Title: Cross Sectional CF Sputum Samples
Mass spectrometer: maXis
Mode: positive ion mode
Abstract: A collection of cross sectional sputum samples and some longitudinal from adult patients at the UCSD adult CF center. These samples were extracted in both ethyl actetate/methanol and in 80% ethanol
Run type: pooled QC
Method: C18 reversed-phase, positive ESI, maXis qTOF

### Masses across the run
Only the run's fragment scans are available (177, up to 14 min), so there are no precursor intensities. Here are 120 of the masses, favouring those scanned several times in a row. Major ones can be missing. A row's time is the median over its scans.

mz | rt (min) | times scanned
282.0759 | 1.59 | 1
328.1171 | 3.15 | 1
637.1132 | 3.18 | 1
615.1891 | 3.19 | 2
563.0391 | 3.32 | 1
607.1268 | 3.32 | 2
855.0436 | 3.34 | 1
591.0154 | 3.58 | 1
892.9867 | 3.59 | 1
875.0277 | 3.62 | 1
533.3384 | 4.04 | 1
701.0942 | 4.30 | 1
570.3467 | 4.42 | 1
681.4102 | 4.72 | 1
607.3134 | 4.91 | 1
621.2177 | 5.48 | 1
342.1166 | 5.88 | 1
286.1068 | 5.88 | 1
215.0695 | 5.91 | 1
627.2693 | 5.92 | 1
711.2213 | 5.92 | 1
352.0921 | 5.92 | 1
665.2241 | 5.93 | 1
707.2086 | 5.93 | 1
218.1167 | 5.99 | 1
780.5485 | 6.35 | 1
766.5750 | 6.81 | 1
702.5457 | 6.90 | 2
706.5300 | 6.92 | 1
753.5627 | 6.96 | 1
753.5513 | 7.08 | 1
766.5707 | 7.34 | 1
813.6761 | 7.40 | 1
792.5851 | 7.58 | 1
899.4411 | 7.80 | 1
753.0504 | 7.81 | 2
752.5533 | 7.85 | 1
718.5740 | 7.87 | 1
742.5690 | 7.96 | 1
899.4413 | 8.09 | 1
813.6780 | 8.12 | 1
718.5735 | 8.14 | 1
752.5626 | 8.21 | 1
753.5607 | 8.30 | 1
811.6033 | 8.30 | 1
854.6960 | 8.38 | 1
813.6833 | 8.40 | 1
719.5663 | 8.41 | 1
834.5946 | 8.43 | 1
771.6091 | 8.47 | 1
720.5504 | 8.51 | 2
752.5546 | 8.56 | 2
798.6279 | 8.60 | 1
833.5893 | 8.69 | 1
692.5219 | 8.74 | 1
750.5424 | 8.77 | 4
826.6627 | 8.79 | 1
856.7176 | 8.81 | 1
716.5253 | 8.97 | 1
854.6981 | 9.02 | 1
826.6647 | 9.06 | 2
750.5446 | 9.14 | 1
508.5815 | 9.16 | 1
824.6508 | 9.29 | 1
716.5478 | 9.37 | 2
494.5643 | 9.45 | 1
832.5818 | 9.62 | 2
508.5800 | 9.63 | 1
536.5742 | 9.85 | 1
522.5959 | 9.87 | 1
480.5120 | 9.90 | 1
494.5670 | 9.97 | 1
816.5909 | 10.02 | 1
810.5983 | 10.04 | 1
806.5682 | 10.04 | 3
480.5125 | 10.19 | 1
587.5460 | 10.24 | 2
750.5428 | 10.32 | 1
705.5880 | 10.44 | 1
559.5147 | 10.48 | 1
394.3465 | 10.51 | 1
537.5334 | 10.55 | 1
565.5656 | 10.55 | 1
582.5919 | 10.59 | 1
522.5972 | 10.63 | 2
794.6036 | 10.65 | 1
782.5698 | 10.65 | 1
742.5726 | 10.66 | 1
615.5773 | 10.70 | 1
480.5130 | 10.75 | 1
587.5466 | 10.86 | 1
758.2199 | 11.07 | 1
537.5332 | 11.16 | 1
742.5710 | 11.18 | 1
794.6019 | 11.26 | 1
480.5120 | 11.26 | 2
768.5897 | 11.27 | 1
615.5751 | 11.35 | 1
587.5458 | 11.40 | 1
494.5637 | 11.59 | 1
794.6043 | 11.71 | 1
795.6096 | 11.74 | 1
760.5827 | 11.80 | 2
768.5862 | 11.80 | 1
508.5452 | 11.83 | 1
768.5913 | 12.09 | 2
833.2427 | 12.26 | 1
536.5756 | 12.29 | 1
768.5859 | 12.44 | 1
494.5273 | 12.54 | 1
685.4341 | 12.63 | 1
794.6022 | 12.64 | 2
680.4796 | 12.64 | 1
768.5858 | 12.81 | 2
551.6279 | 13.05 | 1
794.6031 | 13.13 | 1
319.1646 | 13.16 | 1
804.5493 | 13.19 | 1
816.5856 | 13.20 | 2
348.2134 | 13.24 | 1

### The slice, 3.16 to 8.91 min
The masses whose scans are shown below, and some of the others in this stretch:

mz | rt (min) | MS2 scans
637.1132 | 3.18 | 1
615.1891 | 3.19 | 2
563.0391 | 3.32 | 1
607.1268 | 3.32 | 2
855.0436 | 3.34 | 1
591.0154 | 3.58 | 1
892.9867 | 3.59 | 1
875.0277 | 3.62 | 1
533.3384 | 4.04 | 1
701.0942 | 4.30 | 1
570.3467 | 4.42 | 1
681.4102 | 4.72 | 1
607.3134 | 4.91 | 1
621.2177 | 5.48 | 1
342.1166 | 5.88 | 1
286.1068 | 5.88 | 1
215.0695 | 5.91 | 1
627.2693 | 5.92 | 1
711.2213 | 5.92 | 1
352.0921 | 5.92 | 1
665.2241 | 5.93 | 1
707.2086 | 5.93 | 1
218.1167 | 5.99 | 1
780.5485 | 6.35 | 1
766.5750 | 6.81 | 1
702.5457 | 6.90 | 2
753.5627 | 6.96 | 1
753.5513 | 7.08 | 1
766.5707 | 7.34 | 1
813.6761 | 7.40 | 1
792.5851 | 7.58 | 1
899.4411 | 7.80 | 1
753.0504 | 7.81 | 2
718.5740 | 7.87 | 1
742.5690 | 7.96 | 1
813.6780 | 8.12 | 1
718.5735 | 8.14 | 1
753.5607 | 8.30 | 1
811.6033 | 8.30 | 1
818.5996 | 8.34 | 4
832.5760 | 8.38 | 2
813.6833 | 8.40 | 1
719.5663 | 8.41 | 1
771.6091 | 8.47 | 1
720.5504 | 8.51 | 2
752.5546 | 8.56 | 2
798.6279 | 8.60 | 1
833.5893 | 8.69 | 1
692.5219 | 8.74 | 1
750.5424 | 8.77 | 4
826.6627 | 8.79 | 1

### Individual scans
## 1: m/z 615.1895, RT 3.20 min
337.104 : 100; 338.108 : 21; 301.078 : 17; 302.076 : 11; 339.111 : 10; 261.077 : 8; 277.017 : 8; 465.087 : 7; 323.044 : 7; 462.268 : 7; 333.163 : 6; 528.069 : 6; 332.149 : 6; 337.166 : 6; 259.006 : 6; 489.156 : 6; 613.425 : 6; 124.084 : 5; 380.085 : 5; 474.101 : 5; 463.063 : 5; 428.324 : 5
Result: No confident formula. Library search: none.

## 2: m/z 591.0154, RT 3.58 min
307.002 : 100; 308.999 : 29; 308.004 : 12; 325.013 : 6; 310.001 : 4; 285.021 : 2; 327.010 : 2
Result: The ion is C20H18Cl2N8NaO4S2+. Estimated probability 0.97. Likely class: Benzene and substituted derivatives.

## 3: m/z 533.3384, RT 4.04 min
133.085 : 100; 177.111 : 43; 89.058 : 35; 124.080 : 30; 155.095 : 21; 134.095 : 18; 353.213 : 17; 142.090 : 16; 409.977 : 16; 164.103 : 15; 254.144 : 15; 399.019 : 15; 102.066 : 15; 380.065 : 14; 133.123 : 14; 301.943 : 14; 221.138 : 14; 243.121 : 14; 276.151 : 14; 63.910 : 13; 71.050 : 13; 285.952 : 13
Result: By mass alone: 133.123 C7H17O2+. No confident formula. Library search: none.

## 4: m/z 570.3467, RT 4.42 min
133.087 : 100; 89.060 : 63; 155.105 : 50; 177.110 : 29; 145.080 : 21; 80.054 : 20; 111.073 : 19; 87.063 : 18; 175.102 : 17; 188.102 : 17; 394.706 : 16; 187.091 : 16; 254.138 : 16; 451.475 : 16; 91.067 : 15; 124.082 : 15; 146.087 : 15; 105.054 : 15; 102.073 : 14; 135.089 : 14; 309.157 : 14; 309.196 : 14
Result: By mass alone: 105.054 C4H9O3+, 89.060 C4H9O2+. No confident formula. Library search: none.

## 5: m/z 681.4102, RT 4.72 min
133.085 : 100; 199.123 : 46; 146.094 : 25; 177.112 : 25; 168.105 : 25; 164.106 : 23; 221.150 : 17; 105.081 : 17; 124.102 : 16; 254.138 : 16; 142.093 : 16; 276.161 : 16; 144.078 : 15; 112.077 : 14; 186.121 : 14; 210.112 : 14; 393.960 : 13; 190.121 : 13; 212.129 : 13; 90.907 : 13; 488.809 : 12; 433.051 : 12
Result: No confident formula. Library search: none.

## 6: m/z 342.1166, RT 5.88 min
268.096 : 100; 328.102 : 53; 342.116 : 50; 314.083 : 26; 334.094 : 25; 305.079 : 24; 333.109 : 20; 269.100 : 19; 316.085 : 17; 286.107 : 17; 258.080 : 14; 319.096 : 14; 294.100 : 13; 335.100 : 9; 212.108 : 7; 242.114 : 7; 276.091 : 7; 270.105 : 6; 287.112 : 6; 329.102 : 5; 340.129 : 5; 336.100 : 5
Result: Tentative formulas, best first: C15H20NO8+ 0.12. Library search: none.

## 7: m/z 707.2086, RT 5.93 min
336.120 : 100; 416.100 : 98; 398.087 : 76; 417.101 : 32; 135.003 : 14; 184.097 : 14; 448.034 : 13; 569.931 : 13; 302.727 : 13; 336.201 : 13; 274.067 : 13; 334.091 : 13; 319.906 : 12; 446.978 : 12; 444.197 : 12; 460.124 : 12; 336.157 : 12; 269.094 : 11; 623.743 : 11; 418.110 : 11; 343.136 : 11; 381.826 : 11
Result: Tentative formulas, best first: C23H39N4O21+ 0.12. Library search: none.

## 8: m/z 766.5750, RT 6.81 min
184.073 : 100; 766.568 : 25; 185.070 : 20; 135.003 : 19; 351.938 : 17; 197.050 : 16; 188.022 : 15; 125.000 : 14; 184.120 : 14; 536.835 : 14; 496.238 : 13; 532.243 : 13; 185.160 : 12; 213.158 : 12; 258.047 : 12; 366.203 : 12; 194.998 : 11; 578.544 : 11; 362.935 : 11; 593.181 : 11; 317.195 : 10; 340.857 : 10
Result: ether phosphatidylcholine; PC O-36:5; C44H80NO7P; [M+H]+.
Peak formulas, by exact mass:
- m/z 766.568 C44H81NO7P+ precursor
- m/z 366.203 C16H33NO6P+
- m/z 188.022 C7H9O4P+•
- m/z 125.000 C2H6O4P+

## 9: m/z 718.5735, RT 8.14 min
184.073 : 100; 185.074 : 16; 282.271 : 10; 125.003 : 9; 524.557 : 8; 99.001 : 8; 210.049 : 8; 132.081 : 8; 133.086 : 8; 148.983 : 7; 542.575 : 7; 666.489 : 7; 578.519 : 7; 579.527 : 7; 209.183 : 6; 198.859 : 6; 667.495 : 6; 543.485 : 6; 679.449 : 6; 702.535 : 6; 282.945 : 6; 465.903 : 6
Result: Lipid: PC O-32:1 (C40H80NO7P, [M+H]+).
Peak formulas, by exact mass:
- m/z 132.081 C9H10N+

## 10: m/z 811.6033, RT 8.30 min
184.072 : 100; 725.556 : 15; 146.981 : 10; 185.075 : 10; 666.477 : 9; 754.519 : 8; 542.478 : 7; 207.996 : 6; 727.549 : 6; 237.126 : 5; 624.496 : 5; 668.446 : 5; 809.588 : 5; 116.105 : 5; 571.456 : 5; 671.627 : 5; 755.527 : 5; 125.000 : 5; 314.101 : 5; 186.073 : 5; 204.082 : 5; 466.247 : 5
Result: Tentative composition C46H85NO8P+. What was isolated is the M+1 isotope of that ion. Estimated probability 0.69.

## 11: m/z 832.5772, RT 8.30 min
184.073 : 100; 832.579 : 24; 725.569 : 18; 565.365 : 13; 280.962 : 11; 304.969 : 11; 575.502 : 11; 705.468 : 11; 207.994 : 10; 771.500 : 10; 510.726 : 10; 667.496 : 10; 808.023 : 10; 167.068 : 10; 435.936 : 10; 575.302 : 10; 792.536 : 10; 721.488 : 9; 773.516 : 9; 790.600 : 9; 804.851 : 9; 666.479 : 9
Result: Tentatively the lipid PC 40:7 (C48H82NO8P, [M+H]+). This scan alone may not settle the call. Estimated probability 0.69.
Peak formulas, by exact mass:
- m/z 832.579 C48H83NO8P+ precursor
- m/z 773.516 C45H74O8P+ loss of C3H9N
- m/z 705.468 C40H68NO7P+•
- m/z 575.502 C37H67O4+
- m/z 565.365 C32H54O6P+

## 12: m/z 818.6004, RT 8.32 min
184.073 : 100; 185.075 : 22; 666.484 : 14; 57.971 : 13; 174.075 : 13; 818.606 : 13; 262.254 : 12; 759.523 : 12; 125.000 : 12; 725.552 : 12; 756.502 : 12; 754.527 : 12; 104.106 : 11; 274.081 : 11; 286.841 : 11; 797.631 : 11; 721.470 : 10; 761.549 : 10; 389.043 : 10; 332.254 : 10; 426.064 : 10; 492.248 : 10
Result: Tentative composition C43H85N3O9P+. Estimated probability 0.57.
Candidates for C43H81N2O9P [M+NH4]+, with the chance of each:
- SM(d18:1/PGF2alpha), CCCCCCCCCCCCCC=CC(O)C(COP(=O)([O-])OCC[N+](C)(C)C)NC(=O)CCCC=CCC1C(O)CC(O)C1C=CC(O)CCCCC: 0.15
- not listed: 0.85
Peak formulas, by exact mass:
- m/z 818.606 C43H85N3O9P+ precursor
- m/z 761.549 C40H78N2O9P+ loss of C3H7N
- m/z 754.527 C41H75N2O8P+•
- m/z 666.484 C33H69N3O8P+
- m/z 492.248 C21H39N3O8P+
- m/z 332.254 C16H34N3O4+
- m/z 262.254 C18H32N+
- m/z 174.075 C7H12NO4+
- m/z 125.000 C2H6O4P+
- m/z 104.106 C5H14NO+

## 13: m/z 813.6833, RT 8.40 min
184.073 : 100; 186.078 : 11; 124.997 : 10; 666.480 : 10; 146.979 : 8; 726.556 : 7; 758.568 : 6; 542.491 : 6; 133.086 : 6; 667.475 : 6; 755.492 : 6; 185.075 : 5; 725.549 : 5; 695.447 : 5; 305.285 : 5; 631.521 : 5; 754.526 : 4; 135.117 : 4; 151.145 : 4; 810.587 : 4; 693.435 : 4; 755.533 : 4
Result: Probably SM 42:2;O2, C47H93N2O6P, as [M+H]+. Estimated probability 0.74.
Peak formulas, by exact mass:
- m/z 631.521 C35H72N2O5P+
- m/z 305.285 C21H37O+
- m/z 135.117 C10H15+

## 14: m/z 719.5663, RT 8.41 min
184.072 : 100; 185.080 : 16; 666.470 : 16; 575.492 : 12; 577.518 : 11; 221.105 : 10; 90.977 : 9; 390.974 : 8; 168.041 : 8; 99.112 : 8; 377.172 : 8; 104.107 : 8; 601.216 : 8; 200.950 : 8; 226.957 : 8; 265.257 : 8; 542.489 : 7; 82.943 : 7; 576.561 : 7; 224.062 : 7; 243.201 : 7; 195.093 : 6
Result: Tentatively the lipid SM 34:0;O4 (C39H81N2O8P, [M+H-H2O]+). Estimated probability 0.57.
Peak formulas, by exact mass:
- m/z 221.105 C8H18N2O3P+
- m/z 185.080 C9H13O4+
- m/z 104.107 C5H14NO+

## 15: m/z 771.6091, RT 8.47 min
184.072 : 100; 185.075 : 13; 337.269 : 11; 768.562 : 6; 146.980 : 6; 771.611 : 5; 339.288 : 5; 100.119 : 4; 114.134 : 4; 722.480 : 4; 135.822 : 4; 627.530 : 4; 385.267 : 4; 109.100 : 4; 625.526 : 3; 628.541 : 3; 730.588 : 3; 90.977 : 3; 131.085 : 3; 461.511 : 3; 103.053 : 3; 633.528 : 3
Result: Tentatively the lipid PC O-36:3 (C44H84NO7P, [M+H]+). What was isolated is the M+1 isotope of that ion. Estimated probability 0.57.

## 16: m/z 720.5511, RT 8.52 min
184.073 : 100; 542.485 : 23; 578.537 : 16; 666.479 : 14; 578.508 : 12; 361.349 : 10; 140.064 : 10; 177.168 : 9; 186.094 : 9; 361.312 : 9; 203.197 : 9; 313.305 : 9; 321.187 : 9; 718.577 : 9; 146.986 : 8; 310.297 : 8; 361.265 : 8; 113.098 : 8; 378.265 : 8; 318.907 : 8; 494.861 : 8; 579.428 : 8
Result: Probably PC 31:0, C39H78NO8P, as [M+H]+. Estimated probability 0.74.
Peak formulas, by exact mass:
- m/z 378.265 C22H36NO4+
- m/z 361.312 C24H41O2+
- m/z 321.187 C22H25O2+

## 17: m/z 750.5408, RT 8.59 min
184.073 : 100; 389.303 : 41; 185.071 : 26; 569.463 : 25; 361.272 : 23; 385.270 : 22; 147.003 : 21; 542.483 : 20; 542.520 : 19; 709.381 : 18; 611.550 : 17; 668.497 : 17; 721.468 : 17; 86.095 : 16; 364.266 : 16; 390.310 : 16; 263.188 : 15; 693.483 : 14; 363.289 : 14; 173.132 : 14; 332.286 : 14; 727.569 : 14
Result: Tentative composition C43H77NO7P+.
Peak formulas, by exact mass:
- m/z 693.483 C40H70O7P+ loss of C3H7N
- m/z 668.497 C38H71NO6P+ loss of C5H6O
- m/z 390.310 C21H45NO3P+
- m/z 389.303 C25H41O3+
- m/z 385.270 C18H42O6P+
- m/z 364.266 C25H34NO+
- m/z 363.289 C23H39O3+
- m/z 361.272 C23H37O3+
- m/z 263.188 C16H25NO2+•
- m/z 173.132 C13H17+

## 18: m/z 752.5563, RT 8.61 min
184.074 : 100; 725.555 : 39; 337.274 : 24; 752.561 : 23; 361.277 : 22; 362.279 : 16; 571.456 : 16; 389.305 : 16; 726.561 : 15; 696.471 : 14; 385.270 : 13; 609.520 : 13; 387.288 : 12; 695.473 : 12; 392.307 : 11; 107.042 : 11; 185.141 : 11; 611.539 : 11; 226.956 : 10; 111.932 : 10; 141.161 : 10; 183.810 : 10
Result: Tentative composition C43H79NO7P+. Estimated probability 0.74.
Peak formulas, by exact mass:
- m/z 752.561 C43H79NO7P+ precursor
- m/z 611.539 C41H71O3+
- m/z 389.305 C25H41O3+
- m/z 387.288 C25H39O3+
- m/z 385.270 C18H42O6P+
- m/z 362.279 C19H41NO3P+
- m/z 361.277 C26H35N+•
- m/z 337.274 C21H37O3+

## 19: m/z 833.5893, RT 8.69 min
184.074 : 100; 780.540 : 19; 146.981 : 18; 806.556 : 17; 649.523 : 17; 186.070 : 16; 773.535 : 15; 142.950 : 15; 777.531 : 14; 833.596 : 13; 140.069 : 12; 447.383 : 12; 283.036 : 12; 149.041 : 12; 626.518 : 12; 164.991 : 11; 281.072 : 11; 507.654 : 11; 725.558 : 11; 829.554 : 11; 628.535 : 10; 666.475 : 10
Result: Tentative composition C48H83NO8P+. What was isolated is the M+1 isotope of that ion. Estimated probability 0.52.

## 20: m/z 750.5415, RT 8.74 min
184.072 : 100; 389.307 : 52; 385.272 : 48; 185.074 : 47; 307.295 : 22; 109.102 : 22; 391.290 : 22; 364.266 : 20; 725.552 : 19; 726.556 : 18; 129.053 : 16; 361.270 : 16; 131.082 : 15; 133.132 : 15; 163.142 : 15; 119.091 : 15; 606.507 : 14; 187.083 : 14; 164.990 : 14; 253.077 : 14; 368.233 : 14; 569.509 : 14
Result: Tentative composition C43H77NO7P+. This scan alone may not settle the call.

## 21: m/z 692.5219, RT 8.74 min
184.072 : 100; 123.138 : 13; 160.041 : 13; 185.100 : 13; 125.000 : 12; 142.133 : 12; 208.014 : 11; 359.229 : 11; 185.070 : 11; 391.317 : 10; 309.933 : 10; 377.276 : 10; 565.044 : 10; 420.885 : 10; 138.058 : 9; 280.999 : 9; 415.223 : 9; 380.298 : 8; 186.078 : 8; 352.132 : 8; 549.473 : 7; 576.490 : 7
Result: Lipid: PC 29:0 (C37H74NO8P, [M+H]+).
Peak formulas, by exact mass:
- m/z 208.014 C9H7NO3P+
- m/z 125.000 C2H6O4P+

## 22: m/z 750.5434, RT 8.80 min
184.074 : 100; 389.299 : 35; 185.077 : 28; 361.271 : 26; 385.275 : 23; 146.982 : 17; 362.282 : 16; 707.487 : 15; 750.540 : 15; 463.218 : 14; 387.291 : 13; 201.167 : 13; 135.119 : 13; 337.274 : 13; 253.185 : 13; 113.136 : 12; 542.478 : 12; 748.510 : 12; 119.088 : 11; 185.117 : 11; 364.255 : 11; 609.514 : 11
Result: Tentative composition C43H77NO7P+.

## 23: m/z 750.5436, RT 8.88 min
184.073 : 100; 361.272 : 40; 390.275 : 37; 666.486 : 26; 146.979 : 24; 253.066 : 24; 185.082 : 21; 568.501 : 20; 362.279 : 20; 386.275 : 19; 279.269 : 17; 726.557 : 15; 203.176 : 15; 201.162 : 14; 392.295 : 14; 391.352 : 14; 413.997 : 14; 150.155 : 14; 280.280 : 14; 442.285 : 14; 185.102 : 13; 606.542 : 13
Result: Tentative composition C43H77NO7P+. Estimated probability 0.54.
Peak formulas, by exact mass:
- m/z 666.486 C38H69NO6P+ loss of C5H8O
- m/z 606.542 C38H72NO4+
- m/z 442.285 C24H43O5P+•
- m/z 390.275 C20H41NO4P+
- m/z 362.279 C19H41NO3P+
- m/z 361.272 C23H37O3+
- m/z 279.269 C19H35O+
- m/z 185.082 C9H13O4+

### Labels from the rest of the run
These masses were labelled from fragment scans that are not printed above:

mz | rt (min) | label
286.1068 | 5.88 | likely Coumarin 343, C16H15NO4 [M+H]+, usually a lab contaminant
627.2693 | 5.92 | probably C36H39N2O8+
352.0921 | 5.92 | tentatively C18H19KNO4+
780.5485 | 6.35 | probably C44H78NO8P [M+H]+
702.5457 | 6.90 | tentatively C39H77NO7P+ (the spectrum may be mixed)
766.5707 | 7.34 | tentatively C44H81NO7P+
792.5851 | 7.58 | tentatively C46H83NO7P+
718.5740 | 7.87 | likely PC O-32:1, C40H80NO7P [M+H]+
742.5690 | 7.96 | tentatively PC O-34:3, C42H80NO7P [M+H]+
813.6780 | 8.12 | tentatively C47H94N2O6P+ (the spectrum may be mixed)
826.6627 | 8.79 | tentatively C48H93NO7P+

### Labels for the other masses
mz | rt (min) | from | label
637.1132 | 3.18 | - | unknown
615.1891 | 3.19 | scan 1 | unknown
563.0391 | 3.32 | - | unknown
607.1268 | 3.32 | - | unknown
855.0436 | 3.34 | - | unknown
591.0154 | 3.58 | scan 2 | C20H18Cl2N8NaO4S2+
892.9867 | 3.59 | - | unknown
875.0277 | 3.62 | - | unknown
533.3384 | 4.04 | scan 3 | unknown
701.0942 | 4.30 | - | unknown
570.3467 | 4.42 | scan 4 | unknown
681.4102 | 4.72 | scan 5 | unknown
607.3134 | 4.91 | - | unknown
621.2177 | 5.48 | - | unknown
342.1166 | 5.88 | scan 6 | unknown
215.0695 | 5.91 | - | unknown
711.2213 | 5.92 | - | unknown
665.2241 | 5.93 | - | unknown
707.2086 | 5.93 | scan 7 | unknown
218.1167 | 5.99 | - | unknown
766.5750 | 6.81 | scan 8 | PC O-36:5, C44H80NO7P [M+H]+
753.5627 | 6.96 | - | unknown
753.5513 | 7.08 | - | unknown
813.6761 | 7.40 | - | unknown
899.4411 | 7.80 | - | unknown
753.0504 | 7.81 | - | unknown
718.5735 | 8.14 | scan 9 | PC O-32:1, C40H80NO7P [M+H]+
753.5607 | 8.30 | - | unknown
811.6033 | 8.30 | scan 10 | perhaps an isotope peak of C46H85NO8P+
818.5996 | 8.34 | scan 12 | tentatively C43H85N3O9P+
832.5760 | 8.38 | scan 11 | tentatively PC 40:7, C48H82NO8P [M+H]+
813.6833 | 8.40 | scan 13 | likely SM 42:2;O2, C47H93N2O6P [M+H]+
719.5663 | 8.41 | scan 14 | tentatively SM 34:0;O4, C39H81N2O8P [M+H-H2O]+
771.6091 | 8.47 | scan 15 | perhaps an isotope peak of C44H85NO7P+
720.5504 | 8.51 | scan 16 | likely PC 31:0, C39H78NO8P [M+H]+
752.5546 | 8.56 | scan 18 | tentatively C43H79NO7P+
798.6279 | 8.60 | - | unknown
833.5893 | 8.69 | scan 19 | perhaps an isotope peak of C48H83NO8P+
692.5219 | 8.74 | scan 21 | PC 29:0, C37H74NO8P [M+H]+
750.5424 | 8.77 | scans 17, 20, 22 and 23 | tentatively C43H77NO7P+